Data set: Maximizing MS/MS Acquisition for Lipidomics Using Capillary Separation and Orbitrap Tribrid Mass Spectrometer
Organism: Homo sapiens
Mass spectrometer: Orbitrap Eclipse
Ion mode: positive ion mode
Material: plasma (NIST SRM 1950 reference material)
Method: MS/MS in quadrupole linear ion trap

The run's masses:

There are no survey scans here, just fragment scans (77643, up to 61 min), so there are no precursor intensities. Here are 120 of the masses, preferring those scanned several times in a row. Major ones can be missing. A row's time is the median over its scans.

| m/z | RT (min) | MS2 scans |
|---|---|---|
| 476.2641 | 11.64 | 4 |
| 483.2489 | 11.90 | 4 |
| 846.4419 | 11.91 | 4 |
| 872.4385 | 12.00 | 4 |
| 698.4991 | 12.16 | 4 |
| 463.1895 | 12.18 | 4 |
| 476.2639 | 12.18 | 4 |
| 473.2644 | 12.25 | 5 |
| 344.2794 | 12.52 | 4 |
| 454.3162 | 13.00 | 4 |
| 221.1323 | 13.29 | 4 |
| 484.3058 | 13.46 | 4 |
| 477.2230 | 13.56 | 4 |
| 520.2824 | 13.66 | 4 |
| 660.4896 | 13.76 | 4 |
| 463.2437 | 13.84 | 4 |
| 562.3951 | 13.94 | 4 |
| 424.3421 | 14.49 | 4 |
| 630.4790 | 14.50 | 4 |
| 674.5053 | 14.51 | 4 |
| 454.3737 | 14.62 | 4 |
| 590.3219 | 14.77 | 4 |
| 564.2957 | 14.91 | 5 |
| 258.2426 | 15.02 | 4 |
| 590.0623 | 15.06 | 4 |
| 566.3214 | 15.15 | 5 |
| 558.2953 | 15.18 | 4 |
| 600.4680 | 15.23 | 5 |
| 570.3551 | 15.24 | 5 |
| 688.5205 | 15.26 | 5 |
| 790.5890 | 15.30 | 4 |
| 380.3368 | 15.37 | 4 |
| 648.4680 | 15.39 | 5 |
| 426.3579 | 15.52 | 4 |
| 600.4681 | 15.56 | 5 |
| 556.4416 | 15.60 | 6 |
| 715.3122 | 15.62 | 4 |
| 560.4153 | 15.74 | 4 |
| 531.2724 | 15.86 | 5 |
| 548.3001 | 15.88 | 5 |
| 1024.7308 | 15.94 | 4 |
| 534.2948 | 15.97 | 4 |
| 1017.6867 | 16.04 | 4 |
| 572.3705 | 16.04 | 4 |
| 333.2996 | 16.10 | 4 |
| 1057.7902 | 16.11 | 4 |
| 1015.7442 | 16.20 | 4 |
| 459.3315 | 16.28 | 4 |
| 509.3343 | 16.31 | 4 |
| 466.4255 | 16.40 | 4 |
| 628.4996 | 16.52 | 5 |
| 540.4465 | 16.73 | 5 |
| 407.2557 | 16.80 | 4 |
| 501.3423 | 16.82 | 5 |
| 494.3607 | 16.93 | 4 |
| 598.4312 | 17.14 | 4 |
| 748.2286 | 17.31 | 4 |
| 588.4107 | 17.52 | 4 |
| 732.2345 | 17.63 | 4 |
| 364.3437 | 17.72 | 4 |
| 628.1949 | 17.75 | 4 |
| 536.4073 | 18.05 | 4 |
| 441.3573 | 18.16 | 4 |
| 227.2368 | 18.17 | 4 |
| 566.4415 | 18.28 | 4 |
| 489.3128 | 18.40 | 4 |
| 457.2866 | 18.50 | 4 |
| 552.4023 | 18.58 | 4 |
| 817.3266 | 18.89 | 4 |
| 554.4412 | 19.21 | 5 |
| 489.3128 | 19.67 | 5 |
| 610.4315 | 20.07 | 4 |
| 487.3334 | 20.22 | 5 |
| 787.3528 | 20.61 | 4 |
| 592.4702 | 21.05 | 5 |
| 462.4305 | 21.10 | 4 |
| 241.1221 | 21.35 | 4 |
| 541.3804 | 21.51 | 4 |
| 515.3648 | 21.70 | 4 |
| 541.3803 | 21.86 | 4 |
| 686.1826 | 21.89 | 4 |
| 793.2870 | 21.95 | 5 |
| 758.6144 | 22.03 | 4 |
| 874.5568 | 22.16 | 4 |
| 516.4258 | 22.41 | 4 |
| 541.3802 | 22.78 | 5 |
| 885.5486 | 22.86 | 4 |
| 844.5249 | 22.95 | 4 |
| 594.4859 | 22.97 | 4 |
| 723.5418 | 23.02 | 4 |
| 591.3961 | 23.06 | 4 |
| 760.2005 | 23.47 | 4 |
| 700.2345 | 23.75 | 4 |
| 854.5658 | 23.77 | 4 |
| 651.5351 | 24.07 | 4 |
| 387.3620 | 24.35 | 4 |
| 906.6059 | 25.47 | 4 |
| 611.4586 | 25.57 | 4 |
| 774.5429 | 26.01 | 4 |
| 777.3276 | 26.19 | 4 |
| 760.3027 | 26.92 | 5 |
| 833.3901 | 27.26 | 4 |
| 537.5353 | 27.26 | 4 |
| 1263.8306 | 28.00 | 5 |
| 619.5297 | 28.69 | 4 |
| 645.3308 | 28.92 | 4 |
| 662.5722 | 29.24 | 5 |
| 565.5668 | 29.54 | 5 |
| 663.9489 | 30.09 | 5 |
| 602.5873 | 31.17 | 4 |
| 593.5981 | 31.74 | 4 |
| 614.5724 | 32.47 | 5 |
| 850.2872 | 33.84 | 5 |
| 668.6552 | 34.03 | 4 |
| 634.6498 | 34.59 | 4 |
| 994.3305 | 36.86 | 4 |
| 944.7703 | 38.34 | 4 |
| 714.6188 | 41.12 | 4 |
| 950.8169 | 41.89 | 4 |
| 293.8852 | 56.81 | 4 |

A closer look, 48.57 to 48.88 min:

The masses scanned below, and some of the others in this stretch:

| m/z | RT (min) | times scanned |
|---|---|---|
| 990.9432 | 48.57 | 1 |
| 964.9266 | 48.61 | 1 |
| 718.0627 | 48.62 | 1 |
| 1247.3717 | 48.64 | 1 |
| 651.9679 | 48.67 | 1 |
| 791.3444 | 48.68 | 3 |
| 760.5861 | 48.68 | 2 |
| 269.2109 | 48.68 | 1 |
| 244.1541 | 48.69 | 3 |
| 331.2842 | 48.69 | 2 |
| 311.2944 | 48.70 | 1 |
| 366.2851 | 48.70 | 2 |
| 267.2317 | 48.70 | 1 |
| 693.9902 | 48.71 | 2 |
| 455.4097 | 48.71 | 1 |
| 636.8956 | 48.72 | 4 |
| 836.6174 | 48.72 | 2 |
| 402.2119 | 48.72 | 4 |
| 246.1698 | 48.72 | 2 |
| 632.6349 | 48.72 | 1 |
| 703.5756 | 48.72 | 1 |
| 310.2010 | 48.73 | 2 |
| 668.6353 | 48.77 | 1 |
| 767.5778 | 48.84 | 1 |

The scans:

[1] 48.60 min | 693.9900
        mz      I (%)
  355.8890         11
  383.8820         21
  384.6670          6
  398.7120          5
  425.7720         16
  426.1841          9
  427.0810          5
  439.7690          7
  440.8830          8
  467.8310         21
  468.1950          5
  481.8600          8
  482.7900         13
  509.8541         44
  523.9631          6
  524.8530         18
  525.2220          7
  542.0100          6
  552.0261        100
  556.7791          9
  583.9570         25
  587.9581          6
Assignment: Likely inorganic or metal-containing ion.

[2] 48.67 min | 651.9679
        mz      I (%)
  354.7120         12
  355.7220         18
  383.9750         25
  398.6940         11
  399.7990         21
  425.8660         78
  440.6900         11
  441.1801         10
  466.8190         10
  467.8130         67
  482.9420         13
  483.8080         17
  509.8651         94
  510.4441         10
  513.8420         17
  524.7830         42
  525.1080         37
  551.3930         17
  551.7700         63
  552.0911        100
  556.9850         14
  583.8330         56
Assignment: Likely inorganic or metal-containing ion.

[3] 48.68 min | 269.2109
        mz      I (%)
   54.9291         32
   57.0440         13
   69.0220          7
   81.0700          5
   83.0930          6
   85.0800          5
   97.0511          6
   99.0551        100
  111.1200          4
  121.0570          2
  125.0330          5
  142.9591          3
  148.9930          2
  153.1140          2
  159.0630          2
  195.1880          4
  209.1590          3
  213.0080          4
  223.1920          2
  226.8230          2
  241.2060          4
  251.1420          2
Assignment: Not annotated.

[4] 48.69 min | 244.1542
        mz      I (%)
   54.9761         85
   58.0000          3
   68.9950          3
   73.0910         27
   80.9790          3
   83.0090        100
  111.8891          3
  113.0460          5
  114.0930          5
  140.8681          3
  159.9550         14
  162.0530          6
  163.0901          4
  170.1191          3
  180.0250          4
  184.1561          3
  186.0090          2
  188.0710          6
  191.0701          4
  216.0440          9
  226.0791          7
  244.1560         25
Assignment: Ion formula C12H22NO4+; adduct and structure open. This scan alone may not settle the call. Some main peaks are unassigned, so the spectrum may be mixed.

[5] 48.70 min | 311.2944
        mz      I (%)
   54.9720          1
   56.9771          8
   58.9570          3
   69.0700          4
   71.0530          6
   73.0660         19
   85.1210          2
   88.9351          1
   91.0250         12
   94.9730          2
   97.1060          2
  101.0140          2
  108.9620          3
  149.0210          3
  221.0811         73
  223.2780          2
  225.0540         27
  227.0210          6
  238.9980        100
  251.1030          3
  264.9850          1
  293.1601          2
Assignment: Ion formula probably C20H39O2+. Some main peaks are unassigned, so the spectrum may be mixed.

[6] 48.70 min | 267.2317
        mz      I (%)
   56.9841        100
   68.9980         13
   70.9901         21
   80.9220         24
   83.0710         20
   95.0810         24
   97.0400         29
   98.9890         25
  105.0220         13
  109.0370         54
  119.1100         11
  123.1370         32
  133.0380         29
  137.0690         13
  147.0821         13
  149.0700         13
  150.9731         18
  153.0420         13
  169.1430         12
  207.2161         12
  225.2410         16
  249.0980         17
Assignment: Unknown.

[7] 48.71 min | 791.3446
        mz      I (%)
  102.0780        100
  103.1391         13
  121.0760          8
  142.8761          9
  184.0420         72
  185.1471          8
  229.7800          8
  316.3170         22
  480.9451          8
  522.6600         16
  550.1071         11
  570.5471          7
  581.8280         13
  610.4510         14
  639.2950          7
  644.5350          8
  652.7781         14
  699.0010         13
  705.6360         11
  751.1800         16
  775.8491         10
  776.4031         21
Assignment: No confident match or formula.

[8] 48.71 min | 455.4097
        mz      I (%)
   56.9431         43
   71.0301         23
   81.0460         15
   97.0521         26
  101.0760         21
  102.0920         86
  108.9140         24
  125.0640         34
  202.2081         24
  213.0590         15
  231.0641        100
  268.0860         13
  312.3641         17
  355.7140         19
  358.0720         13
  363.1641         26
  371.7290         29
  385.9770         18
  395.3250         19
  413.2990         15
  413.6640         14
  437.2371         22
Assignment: Ion formula probably C28H55O4+.

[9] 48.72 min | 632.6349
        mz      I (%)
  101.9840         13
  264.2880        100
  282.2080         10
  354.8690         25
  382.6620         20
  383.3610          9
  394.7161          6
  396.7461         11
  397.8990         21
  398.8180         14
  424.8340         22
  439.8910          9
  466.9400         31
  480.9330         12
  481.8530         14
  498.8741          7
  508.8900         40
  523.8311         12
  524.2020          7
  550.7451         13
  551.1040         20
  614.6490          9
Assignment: Likely inorganic or metal-containing ion.

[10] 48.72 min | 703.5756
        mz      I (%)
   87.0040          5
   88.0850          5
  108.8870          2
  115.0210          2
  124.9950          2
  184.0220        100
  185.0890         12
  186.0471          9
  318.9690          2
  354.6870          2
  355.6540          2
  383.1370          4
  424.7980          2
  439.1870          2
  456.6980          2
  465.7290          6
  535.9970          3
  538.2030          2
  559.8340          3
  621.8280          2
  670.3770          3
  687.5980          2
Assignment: Ion formula probably C39H80N2O6P+. Some main peaks are unassigned, so the spectrum may be mixed.

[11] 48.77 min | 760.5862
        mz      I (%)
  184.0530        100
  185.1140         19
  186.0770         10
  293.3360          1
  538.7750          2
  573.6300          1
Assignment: Ion formula C42H83NO8P+; adduct and structure open. This scan alone may not settle the call.

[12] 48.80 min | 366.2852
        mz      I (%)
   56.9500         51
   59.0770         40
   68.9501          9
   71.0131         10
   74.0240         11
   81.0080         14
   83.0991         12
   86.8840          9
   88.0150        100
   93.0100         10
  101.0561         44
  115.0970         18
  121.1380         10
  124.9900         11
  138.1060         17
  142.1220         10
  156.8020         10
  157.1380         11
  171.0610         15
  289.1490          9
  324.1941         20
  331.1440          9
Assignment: No annotation.

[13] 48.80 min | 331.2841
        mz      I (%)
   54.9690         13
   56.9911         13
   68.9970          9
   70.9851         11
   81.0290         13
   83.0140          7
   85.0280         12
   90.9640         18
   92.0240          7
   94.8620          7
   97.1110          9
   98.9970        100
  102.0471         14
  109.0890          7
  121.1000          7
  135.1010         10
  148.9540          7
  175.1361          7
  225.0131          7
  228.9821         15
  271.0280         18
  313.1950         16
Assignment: No annotation.

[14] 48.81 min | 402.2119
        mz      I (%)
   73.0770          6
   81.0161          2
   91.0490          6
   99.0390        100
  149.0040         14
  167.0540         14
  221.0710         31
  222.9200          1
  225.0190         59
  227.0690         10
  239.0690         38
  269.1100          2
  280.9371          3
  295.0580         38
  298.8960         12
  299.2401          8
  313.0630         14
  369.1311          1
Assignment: Likely siloxane background ion. This scan alone may not settle the call.

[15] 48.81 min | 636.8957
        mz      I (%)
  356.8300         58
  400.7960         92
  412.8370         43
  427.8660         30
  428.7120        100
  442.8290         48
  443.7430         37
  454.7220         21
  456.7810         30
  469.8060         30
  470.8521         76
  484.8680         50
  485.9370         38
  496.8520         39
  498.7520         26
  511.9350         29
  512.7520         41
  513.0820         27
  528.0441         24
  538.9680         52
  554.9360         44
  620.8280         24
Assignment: Likely inorganic or metal-containing ion.

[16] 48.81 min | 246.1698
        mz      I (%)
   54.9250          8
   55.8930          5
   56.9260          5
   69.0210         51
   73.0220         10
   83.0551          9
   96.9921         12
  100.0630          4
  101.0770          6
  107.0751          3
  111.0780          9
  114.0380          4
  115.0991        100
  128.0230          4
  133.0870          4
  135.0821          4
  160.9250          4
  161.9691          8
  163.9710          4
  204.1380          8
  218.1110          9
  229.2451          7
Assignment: Ion formula probably C12H24NO4+.
Assigned peaks: 96.9921 = C4HO3+

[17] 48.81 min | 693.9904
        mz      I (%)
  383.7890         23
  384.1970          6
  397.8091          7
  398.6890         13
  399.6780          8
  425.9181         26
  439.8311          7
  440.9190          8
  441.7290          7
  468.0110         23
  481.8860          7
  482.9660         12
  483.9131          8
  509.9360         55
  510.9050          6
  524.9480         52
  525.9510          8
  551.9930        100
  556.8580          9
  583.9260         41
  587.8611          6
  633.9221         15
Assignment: Likely inorganic or metal-containing ion.

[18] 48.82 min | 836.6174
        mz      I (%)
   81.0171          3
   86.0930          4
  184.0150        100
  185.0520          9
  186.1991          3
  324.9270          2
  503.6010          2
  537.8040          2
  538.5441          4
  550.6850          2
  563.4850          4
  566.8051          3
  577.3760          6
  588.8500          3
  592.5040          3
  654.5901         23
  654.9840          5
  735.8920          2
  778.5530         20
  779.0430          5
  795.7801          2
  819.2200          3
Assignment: A weak lead: PC 40:4;O, C48H88NO9P, [M+H-H2O]+.
Assigned peaks: 184.0150 = C7H7NO3P+

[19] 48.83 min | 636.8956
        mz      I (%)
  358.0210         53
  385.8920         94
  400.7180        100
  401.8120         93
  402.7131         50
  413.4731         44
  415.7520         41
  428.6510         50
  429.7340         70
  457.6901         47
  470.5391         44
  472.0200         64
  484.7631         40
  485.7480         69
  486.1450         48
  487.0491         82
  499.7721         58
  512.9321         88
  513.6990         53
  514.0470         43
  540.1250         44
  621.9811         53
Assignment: Likely inorganic or metal-containing ion.

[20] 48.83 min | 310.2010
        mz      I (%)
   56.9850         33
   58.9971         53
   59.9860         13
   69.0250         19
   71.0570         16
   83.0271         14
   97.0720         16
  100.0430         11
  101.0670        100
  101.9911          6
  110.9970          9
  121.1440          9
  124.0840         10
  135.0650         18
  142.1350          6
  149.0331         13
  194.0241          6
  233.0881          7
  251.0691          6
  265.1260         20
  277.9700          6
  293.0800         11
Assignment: Ion formula probably C17H28NO4+. This scan alone may not settle the call.

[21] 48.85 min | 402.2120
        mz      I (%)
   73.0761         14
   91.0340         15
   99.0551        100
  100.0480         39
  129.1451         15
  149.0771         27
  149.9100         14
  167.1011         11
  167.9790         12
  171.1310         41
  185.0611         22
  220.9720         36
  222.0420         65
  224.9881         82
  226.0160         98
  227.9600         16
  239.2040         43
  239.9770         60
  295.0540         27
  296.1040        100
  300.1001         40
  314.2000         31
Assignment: Likely siloxane background ion. This scan alone may not settle the call.

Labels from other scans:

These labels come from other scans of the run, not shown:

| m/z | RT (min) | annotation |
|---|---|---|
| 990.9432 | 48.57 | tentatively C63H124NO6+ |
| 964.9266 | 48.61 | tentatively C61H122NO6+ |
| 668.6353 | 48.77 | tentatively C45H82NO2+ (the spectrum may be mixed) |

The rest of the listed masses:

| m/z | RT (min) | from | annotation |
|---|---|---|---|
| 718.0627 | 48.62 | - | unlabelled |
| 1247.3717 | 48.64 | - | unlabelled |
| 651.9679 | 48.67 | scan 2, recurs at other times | probably an inorganic or metal-containing ion (perhaps background, or a peak's tail) |
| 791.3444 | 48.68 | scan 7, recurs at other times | unlabelled (perhaps background, or a peak's tail) |
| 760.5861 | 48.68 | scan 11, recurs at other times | probably C42H83NO8P+ (perhaps background, or a peak's tail) |
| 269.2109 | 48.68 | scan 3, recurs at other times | unlabelled (perhaps background, or a peak's tail) |
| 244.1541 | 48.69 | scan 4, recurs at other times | probably C12H22NO4+ (the spectrum may be mixed) (perhaps background, or a peak's tail) |
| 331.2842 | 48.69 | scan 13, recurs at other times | unlabelled (perhaps background, or a peak's tail) |
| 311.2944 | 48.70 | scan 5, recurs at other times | tentatively C20H39O2+ (the spectrum may be mixed) (perhaps background, or a peak's tail) |
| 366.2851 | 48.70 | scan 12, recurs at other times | unlabelled (perhaps background, or a peak's tail) |
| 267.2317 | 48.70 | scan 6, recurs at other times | unlabelled (perhaps background, or a peak's tail) |
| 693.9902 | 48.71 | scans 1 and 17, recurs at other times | probably an inorganic or metal-containing ion (perhaps background, or a peak's tail) |
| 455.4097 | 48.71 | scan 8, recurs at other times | tentatively C28H55O4+ (perhaps background, or a peak's tail) |
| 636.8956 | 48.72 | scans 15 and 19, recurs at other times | probably an inorganic or metal-containing ion (perhaps background, or a peak's tail) |
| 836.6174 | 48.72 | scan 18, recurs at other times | tentatively PC 40:4;O, C48H88NO9P [M+H-H2O]+ (perhaps background, or a peak's tail) |
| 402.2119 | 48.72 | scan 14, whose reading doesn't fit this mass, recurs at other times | unlabelled (perhaps background, or a peak's tail) |
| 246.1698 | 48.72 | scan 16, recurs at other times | tentatively C12H24NO4+ (perhaps background, or a peak's tail) |
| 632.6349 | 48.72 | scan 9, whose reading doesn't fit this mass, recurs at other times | unlabelled (perhaps background, or a peak's tail) |
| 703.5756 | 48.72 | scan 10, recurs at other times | tentatively C39H80N2O6P+ (the spectrum may be mixed) (perhaps background, or a peak's tail) |
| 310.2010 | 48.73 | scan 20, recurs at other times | tentatively C17H28NO4+ (perhaps background, or a peak's tail) |
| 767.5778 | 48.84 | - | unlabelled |